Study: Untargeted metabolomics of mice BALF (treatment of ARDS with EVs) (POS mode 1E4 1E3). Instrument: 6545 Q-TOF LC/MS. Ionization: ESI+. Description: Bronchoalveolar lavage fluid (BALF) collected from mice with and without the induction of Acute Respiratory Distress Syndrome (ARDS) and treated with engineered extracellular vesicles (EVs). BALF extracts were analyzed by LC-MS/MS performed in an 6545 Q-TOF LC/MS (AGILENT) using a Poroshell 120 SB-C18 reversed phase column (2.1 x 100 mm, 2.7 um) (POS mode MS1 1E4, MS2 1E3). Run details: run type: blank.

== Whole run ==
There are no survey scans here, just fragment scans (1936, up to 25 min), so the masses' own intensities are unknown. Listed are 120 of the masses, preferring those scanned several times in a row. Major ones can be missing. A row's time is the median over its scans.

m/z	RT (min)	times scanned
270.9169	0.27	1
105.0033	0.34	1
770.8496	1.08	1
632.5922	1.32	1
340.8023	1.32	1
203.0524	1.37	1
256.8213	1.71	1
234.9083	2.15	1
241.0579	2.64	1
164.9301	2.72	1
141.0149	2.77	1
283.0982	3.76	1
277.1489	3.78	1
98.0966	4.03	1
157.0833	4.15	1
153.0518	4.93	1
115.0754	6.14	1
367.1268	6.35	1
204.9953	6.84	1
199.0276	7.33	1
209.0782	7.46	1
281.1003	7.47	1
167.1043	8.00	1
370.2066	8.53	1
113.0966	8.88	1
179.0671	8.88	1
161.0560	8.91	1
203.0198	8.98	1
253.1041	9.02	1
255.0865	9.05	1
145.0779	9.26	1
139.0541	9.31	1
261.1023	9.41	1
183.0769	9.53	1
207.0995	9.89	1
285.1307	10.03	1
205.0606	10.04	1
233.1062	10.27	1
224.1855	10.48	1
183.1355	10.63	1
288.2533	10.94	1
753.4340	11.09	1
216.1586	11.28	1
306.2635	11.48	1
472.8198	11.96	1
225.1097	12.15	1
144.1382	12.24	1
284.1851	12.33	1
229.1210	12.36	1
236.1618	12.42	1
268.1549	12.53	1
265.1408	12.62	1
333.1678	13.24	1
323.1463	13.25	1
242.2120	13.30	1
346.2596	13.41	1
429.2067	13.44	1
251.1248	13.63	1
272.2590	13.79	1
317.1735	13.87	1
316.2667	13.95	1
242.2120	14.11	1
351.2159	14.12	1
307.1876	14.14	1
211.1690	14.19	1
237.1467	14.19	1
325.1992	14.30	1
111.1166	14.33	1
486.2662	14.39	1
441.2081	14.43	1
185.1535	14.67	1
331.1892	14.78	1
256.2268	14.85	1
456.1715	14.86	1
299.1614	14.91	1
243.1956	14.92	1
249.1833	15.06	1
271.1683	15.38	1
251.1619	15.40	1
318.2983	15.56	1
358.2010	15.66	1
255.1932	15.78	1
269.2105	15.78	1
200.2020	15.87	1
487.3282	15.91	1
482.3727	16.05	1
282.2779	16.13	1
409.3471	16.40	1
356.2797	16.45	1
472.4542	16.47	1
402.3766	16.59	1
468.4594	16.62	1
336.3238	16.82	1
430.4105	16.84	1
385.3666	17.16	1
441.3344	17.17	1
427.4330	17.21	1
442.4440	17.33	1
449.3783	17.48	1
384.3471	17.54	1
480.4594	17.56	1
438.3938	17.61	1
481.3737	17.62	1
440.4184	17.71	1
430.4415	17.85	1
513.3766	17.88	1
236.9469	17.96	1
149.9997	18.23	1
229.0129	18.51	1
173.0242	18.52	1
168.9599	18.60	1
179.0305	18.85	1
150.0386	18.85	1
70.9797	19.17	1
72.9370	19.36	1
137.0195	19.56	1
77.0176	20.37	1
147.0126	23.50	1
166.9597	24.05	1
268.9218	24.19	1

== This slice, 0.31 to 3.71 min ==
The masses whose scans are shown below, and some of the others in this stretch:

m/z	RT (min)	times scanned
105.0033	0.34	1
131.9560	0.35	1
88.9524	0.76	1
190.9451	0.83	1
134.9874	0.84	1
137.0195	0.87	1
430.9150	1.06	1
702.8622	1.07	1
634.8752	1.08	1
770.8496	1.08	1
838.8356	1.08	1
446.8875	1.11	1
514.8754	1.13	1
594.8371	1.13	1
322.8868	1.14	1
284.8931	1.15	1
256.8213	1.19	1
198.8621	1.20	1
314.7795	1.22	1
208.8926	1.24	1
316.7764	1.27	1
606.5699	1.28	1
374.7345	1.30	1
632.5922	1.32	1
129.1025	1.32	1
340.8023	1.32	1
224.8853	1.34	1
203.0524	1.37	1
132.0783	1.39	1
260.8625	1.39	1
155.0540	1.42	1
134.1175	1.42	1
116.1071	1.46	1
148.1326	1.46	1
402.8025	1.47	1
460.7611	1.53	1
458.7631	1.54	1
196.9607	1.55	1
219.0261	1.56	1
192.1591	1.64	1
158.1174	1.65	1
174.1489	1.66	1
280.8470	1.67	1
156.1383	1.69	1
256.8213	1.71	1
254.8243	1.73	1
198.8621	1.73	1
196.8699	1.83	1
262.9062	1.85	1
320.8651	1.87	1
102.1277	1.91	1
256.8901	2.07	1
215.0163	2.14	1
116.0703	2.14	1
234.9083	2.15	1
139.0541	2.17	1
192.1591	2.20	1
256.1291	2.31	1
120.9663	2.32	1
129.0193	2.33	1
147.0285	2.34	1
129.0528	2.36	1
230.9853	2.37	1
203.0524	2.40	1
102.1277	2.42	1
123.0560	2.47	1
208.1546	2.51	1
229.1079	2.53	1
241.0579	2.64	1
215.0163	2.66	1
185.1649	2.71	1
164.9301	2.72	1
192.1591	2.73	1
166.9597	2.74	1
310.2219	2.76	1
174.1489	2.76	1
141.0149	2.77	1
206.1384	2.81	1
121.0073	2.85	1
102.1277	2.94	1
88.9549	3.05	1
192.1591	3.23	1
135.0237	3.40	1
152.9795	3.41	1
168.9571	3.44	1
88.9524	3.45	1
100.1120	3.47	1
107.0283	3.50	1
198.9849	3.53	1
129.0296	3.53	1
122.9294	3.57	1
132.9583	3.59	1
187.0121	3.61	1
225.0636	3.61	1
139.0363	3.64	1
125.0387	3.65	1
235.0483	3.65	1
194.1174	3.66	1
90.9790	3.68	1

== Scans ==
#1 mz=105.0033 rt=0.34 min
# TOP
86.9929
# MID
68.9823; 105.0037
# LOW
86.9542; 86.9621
Likely magnesium adduct ion: MgCH5O4+. Confidence 0.92.

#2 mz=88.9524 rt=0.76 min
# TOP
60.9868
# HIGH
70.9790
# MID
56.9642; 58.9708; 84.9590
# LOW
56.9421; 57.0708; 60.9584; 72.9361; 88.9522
Reads as inorganic or metal-containing ion. Confidence 0.80.

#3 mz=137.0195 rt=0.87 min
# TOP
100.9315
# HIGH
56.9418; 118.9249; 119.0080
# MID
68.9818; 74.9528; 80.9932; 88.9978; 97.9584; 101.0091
Reads as inorganic or metal-containing ion. Confidence 0.80.

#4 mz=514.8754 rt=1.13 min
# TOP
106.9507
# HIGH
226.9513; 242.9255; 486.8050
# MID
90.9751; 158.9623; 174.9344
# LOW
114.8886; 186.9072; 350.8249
Reads as inorganic or metal-containing ion. Confidence 0.80.

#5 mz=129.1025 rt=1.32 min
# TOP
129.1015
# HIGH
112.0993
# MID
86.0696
C6H13N2O+; most likely C6H12N2O as [M+H]+. No structure assigned. Confidence 0.83.

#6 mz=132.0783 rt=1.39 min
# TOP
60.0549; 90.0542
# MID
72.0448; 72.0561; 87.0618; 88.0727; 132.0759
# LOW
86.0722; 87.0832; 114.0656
C4H10N3O2+; most likely C4H9N3O2 as [M+H]+. No structure assigned. Confidence 0.94. Class: Organonitrogen compounds.
Structure candidates for C4H9N3O2 [M+H]+, most likely first: 3-Guanidinopropionic acid, NC(N)=NCCC(=O)O (17%); 3-(hydrazinylmethylideneamino)propanoic acid, NN=CNCCC(=O)O (7%); none of these (76%)
Assigned peaks: 132.0759 = C4H10N3O2+ precursor; 114.0656 = C4H8N3O+ (loss of H2O); 90.0542 = C3H8NO2+ (loss of CH2N2); 86.0722 = C3H8N3+ (loss of CH2O2); 72.0448 = C3H6NO+ (loss of CH4N2O)

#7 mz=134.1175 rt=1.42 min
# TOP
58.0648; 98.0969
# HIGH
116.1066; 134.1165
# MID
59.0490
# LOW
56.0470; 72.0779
C6H16NO2+; most likely C6H15NO2 as [M+H]+. No structure assigned. Confidence 1.00. Class: Organooxygen compounds.
Structure candidates for C6H15NO2 [M+H]+, most likely first: 1-(1-hydroxypropan-2-ylamino)propan-2-ol, CC(O)CNC(C)CO (7%); 2-(3-hydroxypropylamino)propan-1-ol, CC(CO)NCCCO (5%); Diisopropanolamine, CC(O)CNCC(C)O (5%); none of these (83%)
Assigned peaks: 134.1165 = C6H16NO2+ precursor; 116.1066 = C6H14NO+ (loss of H2O); 98.0969 = C6H12N+ (loss of 2 H2O); 59.0490 = C3H7O+ (loss of C3H9NO); 58.0648 = C3H8N+ (loss of C3H8O2)

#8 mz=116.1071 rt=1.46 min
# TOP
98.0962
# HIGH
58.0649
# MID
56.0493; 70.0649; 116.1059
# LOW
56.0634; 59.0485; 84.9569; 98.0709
Comes out with scan 7, and together they fit one molecule, C6H15NO2, as [M+H]+ there and [M+H-H2O]+ here. The ion is then C6H14NO+.
Assigned peaks: 116.1059 = C6H14NO+ precursor; 98.0962 = C6H12N+ (loss of H2O); 70.0649 = C4H8N+ (loss of C2H6O); 59.0485 = C3H7O+ (loss of C3H7N); 58.0649 = C3H8N+ (loss of C3H6O); 56.0493 = C3H6N+ (loss of C3H8O)

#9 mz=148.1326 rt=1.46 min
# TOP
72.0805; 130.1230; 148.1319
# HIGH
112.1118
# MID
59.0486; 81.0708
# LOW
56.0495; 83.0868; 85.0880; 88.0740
[M+H]+ of C7H17NO2; best candidate, uncertain: 1-[2-hydroxypropyl(methyl)amino]propan-2-ol, CC(O)CN(C)CC(C)O. Confidence 0.56.
Structure candidates for C7H17NO2 [M+H]+, most likely first: 1-[2-hydroxypropyl(methyl)amino]propan-2-ol, CC(O)CN(C)CC(C)O (56%); none of these (44%)
Assigned peaks: 148.1319 = C7H18NO2+ precursor; 130.1230 = C7H16NO+ (loss of H2O); 112.1118 = C7H14N+ (loss of 2 H2O); 83.0868 = C6H11+; 81.0708 = C6H9+; 72.0805 = C4H10N+ (loss of C3H8O2); 59.0486 = C3H7O+ (loss of C4H11NO); 56.0495 = C3H6N+

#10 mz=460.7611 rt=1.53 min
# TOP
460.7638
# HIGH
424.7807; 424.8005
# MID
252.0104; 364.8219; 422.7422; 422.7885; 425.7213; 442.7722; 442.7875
Precursor loses H2O + NH3 to 425.7213, HCl to 424.7807.

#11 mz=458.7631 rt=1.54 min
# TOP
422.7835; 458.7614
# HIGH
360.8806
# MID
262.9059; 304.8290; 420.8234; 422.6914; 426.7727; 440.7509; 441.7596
Precursor loses H2O to 440.7509, HCl to 422.7835.

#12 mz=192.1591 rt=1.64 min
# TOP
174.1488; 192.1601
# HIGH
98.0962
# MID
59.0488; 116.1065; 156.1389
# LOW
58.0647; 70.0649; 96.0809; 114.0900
Triisopropanolamine, C9H21NO3, [M+H]+, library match (level 2). SMILES C(C(C)O)N(CC(C)O)CC(C)O.
Assigned peaks: 192.1601 = C9H22NO3+ precursor; 174.1488 = C9H20NO2+ (loss of H2O); 156.1389 = C9H18NO+ (loss of 2 H2O); 116.1065 = C6H14NO+ (loss of C3H8O2); 114.0900 = C6H12NO+; 98.0962 = C6H12N+; 96.0809 = C6H10N+; 59.0488 = C3H7O+ (loss of C6H15NO2)

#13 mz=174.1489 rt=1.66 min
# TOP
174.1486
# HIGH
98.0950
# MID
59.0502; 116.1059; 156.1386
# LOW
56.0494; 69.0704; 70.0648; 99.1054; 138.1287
Comes out with scan 12, and together they fit one molecule, C9H21NO3, as [M+H]+ there and [M+H-H2O]+ here. So this ion is probably C9H20NO2+.
Assigned peaks: 174.1486 = C9H20NO2+ precursor; 156.1386 = C9H18NO+ (loss of H2O); 138.1287 = C9H16N+ (loss of 2 H2O); 116.1059 = C6H14NO+ (loss of C3H6O); 98.0950 = C6H12N+ (loss of C3H8O2); 70.0648 = C4H8N+ (loss of C5H12O2); 69.0704 = C5H9+ (loss of C4H11NO2); 59.0502 = C3H7O+ (loss of C6H13NO); 56.0494 = C3H6N+ (loss of C6H14O2)

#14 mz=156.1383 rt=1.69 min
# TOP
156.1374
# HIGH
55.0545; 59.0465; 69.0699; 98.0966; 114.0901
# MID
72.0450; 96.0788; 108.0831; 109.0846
Appears at about the same time as scan 12, and the two masses fit one molecule, C9H21NO3, as [M+H]+ there and [M+H-2H2O]+ here. That would make the ion C9H18NO+.
Assigned peaks: 156.1374 = C9H18NO+ precursor; 114.0901 = C6H12NO+ (loss of C3H6); 98.0966 = C6H12N+ (loss of C3H6O); 72.0450 = C3H6NO+ (loss of C6H12); 69.0699 = C5H9+ (loss of C4H9NO); 55.0545 = C4H7+ (loss of C5H11NO)

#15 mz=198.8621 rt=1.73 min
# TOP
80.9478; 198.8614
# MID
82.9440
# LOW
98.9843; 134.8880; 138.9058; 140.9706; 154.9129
Reads as inorganic or metal-containing ion. Confidence 0.80.

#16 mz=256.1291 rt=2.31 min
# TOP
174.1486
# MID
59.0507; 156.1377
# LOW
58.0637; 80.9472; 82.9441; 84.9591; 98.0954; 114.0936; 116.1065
Not annotated.

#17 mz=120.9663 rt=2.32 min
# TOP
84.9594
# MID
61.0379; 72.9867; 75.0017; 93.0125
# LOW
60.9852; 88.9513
Reads as inorganic or metal-containing ion. Confidence 0.80.

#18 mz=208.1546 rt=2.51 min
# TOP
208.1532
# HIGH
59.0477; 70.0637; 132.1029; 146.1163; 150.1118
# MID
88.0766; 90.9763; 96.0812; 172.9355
Composition C9H22NO4+; not identified further. Confidence 1.00.
Structure candidates for C9H22NO4 [M]+, most likely first: tris(2-hydroxyethyl)-(2-hydroxypropyl)azanium, CC(O)C[N+](CCO)(CCO)CCO (19%); none of these (81%)
Assigned peaks: 208.1532 = C9H22NO4+ precursor; 150.1118 = C6H16NO3+ (loss of C3H6O); 146.1163 = C7H16NO2+ (loss of C2H6O2); 132.1029 = C6H14NO2+ (loss of C3H8O2); 96.0812 = C6H10N+; 88.0766 = C4H10NO+ (loss of C5H12O3); 70.0637 = C4H8N+; 59.0477 = C3H7O+ (loss of C6H15NO3)

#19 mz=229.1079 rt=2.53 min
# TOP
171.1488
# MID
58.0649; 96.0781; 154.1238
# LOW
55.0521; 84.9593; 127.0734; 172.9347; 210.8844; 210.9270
Unassigned.

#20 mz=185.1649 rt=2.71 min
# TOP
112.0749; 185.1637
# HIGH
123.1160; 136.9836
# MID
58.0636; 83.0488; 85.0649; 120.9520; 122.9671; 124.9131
Composition C10H21N2O+; not identified further. Confidence 1.00.
Assigned peaks: 185.1637 = C10H21N2O+ precursor; 123.1160 = C9H15+ (loss of CH6N2O); 112.0749 = C6H10NO+ (loss of C4H11N); 85.0649 = C5H9O+ (loss of C5H12N2); 83.0488 = C5H7O+ (loss of C5H14N2); 58.0636 = C3H8N+ (loss of C7H13NO)

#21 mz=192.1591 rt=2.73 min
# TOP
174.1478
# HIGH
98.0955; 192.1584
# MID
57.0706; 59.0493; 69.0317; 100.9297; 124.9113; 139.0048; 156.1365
[M+H]+ of C9H21NO3; best candidate, uncertain: Triisopropanolamine, CC(O)CN(CC(C)O)CC(C)O. Confidence 0.58.
Structure candidates for C9H21NO3 [M+H]+, most likely first: Triisopropanolamine, CC(O)CN(CC(C)O)CC(C)O (58%); none of these (42%)
Assigned peaks: 192.1584 = C9H22NO3+ precursor; 174.1478 = C9H20NO2+ (loss of H2O); 98.0955 = C6H12N+; 59.0493 = C3H7O+ (loss of C6H15NO2); 57.0706 = C4H9+ (loss of C5H13NO3)

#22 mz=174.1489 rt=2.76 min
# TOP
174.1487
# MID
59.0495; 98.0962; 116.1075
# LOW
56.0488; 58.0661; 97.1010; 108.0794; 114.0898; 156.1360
Appears at about the same time as scan 21, and the two masses fit one molecule, C9H21NO3, as [M+H]+ there and [M+H-H2O]+ here. The ion is then C9H20NO2+.
Assigned peaks: 174.1487 = C9H20NO2+ precursor; 116.1075 = C6H14NO+ (loss of C3H6O); 114.0898 = C6H12NO+ (loss of C3H8O); 108.0794 = C7H10N+; 98.0962 = C6H12N+ (loss of C3H8O2); 97.1010 = C7H13+ (loss of C2H7NO2); 59.0495 = C3H7O+ (loss of C6H13NO); 58.0661 = C3H8N+ (loss of C6H12O2); 56.0488 = C3H6N+ (loss of C6H14O2)

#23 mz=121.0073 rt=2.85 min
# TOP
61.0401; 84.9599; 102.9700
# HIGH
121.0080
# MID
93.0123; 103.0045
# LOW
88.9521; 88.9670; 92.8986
Reads as inorganic or metal-containing ion. Confidence 0.80.

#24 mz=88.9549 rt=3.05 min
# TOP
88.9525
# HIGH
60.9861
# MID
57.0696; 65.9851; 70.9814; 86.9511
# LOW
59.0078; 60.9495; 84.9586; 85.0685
Reads as inorganic or metal-containing ion. Confidence 0.80.

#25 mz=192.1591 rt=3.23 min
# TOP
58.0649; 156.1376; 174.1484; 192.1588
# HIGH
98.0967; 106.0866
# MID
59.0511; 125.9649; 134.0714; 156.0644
C9H22NO3+; most likely C9H21NO3 as [M+H]+. No structure assigned. Confidence 0.90.
Structure candidates for C9H21NO3 [M+H]+, most likely first: Triisopropanolamine, CC(O)CN(CC(C)O)CC(C)O (35%); none of these (65%)
Assigned peaks: 192.1588 = C9H22NO3+ precursor; 174.1484 = C9H20NO2+ (loss of H2O); 156.1376 = C9H18NO+ (loss of 2 H2O); 106.0866 = C4H12NO2+ (loss of C5H10O); 98.0967 = C6H12N+; 58.0649 = C3H8N+ (loss of C6H14O3)

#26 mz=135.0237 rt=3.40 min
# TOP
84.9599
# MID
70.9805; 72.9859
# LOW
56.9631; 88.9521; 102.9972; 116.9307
Reads as inorganic or metal-containing ion. Confidence 0.80.

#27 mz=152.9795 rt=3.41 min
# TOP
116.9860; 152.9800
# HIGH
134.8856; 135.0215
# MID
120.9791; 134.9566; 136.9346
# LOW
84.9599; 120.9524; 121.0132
Tentative composition C4H2NaO5+. Another ion of the same compound would help confirm this. Some main peaks are unassigned, so the spectrum may be mixed.

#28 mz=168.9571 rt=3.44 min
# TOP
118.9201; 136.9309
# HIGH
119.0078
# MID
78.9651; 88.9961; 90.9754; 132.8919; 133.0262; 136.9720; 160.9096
Reads as inorganic or metal-containing ion. Confidence 0.80.

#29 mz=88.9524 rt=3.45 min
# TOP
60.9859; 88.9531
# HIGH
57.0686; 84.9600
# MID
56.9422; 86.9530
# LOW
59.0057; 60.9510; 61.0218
Reads as inorganic or metal-containing ion. Confidence 0.80.

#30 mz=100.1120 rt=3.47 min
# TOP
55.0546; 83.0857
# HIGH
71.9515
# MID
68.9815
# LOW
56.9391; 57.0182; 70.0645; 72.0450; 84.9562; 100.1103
Composition C6H14N+; not identified further. Confidence 1.00. Class: Organonitrogen compounds.
Assigned peaks: 83.0857 = C6H11+ (loss of NH3); 70.0645 = C4H8N+ (loss of C2H6); 55.0546 = C4H7+ (loss of C2H7N)

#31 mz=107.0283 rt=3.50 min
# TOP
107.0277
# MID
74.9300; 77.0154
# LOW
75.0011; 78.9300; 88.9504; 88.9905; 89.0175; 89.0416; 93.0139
Precursor loses H2O to 89.0175, CH4O to 75.0011.

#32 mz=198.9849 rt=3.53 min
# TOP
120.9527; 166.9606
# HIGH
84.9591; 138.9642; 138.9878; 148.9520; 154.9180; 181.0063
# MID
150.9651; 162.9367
Reads as inorganic or metal-containing ion. A better scan would help confirm this. Confidence 0.78.

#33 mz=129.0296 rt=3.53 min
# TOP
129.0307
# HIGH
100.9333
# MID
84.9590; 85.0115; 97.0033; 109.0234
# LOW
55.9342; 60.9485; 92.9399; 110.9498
Reads as inorganic or metal-containing ion. Confidence 0.80.

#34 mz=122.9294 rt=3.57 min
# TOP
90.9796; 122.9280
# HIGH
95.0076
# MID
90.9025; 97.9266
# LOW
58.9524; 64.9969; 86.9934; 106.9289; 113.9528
Reads as inorganic or metal-containing ion. Confidence 0.80.

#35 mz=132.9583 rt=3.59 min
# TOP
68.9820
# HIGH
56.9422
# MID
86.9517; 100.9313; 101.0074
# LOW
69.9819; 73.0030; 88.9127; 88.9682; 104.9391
Reads as inorganic or metal-containing ion. Confidence 0.80.

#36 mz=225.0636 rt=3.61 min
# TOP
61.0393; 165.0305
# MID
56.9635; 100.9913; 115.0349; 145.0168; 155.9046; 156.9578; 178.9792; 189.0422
Precursor loses 2 H2O to 189.0422. Candidate ion formulas, none certain: C6H14N2O5P+ 0.10.

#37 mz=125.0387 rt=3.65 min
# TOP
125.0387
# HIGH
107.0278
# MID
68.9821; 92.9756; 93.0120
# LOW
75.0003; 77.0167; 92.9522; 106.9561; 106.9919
Likely aluminium adduct ion: AlC2H10O4+. Confidence 0.79.

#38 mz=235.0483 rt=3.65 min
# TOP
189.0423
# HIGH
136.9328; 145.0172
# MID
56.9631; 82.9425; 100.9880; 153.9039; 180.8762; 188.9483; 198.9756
Likely calcium adduct ion: CaC7H15O6+. Confidence 0.58.

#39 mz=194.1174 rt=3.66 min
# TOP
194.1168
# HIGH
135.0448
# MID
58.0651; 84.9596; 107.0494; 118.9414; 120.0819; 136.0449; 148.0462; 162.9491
C11H16NO2+; most likely C11H15NO2 as [M+H]+. No structure assigned.

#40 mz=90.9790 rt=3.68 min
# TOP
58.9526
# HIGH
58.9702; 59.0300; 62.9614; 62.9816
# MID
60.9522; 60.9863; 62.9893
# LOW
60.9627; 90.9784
Reads as salt cluster ion. Confidence 0.80.

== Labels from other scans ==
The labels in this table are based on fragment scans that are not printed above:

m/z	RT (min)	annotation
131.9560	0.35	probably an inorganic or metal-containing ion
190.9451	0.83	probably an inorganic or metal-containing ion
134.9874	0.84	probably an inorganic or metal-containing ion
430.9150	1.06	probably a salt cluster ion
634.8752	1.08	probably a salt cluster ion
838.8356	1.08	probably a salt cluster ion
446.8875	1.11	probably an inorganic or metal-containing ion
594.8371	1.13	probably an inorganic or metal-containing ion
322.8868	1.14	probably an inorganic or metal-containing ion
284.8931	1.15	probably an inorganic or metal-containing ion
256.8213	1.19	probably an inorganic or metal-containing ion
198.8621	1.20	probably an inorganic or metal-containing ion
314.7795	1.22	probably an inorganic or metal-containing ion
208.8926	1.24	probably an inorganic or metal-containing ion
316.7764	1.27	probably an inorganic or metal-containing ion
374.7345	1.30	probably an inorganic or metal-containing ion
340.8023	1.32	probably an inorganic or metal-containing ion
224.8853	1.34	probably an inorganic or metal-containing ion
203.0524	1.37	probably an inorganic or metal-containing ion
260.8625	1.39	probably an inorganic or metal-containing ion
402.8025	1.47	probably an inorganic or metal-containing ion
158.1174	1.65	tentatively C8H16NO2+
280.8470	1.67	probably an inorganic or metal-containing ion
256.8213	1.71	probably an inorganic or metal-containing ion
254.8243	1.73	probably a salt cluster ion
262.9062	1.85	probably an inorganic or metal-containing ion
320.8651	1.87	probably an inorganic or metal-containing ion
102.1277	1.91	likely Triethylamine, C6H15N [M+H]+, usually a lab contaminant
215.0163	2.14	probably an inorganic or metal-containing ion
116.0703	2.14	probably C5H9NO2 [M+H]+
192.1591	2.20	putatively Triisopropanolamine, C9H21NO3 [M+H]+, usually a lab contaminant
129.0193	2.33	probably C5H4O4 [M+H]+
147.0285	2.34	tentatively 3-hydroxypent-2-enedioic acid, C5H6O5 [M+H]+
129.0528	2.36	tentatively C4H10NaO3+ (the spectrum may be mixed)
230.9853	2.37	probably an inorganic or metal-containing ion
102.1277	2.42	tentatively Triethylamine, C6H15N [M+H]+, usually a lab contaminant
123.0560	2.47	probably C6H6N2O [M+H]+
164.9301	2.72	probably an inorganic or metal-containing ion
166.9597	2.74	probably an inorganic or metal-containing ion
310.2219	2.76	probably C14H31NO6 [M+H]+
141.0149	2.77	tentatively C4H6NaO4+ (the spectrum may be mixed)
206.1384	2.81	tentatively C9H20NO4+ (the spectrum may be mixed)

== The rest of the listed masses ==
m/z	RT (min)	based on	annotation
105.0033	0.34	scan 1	probably a magnesium adduct ion
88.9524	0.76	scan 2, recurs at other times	probably an inorganic or metal-containing ion (perhaps background, or a peak's tail)
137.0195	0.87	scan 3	probably an inorganic or metal-containing ion
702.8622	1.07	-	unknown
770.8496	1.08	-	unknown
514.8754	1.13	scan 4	probably an inorganic or metal-containing ion
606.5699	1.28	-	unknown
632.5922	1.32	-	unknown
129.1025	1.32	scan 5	probably C6H12N2O [M+H]+
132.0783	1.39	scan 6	probably C4H9N3O2 [M+H]+
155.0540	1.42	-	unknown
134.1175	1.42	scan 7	probably C6H15NO2 [M+H]+
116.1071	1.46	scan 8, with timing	probably [M+H-H2O]+ of the molecule that gives 134.1175 (C6H15NO2)
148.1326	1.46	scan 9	tentatively 1-[2-hydroxypropyl(methyl)amino]propan-2-ol, C7H17NO2 [M+H]+
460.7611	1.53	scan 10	unknown
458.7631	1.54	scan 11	unknown
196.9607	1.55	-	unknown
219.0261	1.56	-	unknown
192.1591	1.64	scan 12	putatively Triisopropanolamine, C9H21NO3 [M+H]+, usually a lab contaminant
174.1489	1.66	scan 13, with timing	probably [M+H-H2O]+ of the molecule that gives 192.1591 (putatively Triisopropanolamine), usually a lab contaminant
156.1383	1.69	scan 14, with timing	probably [M+H-2H2O]+ of the molecule that gives 192.1591 (putatively Triisopropanolamine), usually a lab contaminant
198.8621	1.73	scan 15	probably an inorganic or metal-containing ion
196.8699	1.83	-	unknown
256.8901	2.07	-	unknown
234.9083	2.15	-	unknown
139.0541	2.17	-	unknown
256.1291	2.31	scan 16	unknown
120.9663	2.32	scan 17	probably an inorganic or metal-containing ion
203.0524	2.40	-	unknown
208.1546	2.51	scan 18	C9H22NO4+
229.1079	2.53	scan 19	unknown
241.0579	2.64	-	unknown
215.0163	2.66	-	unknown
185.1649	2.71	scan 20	C10H21N2O+
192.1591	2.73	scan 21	tentatively Triisopropanolamine, C9H21NO3 [M+H]+, usually a lab contaminant
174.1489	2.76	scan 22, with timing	probably [M+H-H2O]+ of the molecule that gives 192.1591 (tentatively Triisopropanolamine), usually a lab contaminant
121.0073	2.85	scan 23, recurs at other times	probably an inorganic or metal-containing ion (perhaps background, or a peak's tail)
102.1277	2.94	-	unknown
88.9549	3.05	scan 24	probably an inorganic or metal-containing ion
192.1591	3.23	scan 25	probably C9H21NO3 [M+H]+
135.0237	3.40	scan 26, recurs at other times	probably an inorganic or metal-containing ion (perhaps background, or a peak's tail)
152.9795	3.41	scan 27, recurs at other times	tentatively C4H2NaO5+ (the spectrum may be mixed) (perhaps background, or a peak's tail)
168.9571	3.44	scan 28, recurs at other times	probably an inorganic or metal-containing ion (perhaps background, or a peak's tail)
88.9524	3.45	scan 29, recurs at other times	probably an inorganic or metal-containing ion (perhaps background, or a peak's tail)
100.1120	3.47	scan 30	C6H14N+
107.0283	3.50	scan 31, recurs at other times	unknown (perhaps background, or a peak's tail)
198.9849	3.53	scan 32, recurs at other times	probably an inorganic or metal-containing ion (perhaps background, or a peak's tail)
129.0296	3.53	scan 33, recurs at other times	probably an inorganic or metal-containing ion (perhaps background, or a peak's tail)
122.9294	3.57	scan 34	probably an inorganic or metal-containing ion
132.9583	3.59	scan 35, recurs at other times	probably an inorganic or metal-containing ion (perhaps background, or a peak's tail)
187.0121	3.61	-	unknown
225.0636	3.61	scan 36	unknown
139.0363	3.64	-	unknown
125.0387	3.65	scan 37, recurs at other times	probably an aluminium adduct ion (perhaps background, or a peak's tail)
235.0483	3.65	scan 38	probably a calcium adduct ion
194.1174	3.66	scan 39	probably C11H15NO2 [M+H]+
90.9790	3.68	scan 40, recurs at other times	probably a salt cluster ion (perhaps background, or a peak's tail)

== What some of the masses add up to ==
- At 1.42 min, 2 masses probably come from one molecule, C6H15NO2: 134.1175 [M+H]+ and 116.1071 [M+H-H2O]+.
- At 1.64 min, 3 masses probably come from one molecule, putatively Triisopropanolamine (C9H21NO3), usually a lab contaminant: 192.1591 [M+H]+, 174.1489 [M+H-H2O]+ and 156.1383 [M+H-2H2O]+.
- At 2.73 min, 2 masses probably come from one molecule, tentatively Triisopropanolamine (C9H21NO3), usually a lab contaminant: 192.1591 [M+H]+ and 174.1489 [M+H-H2O]+.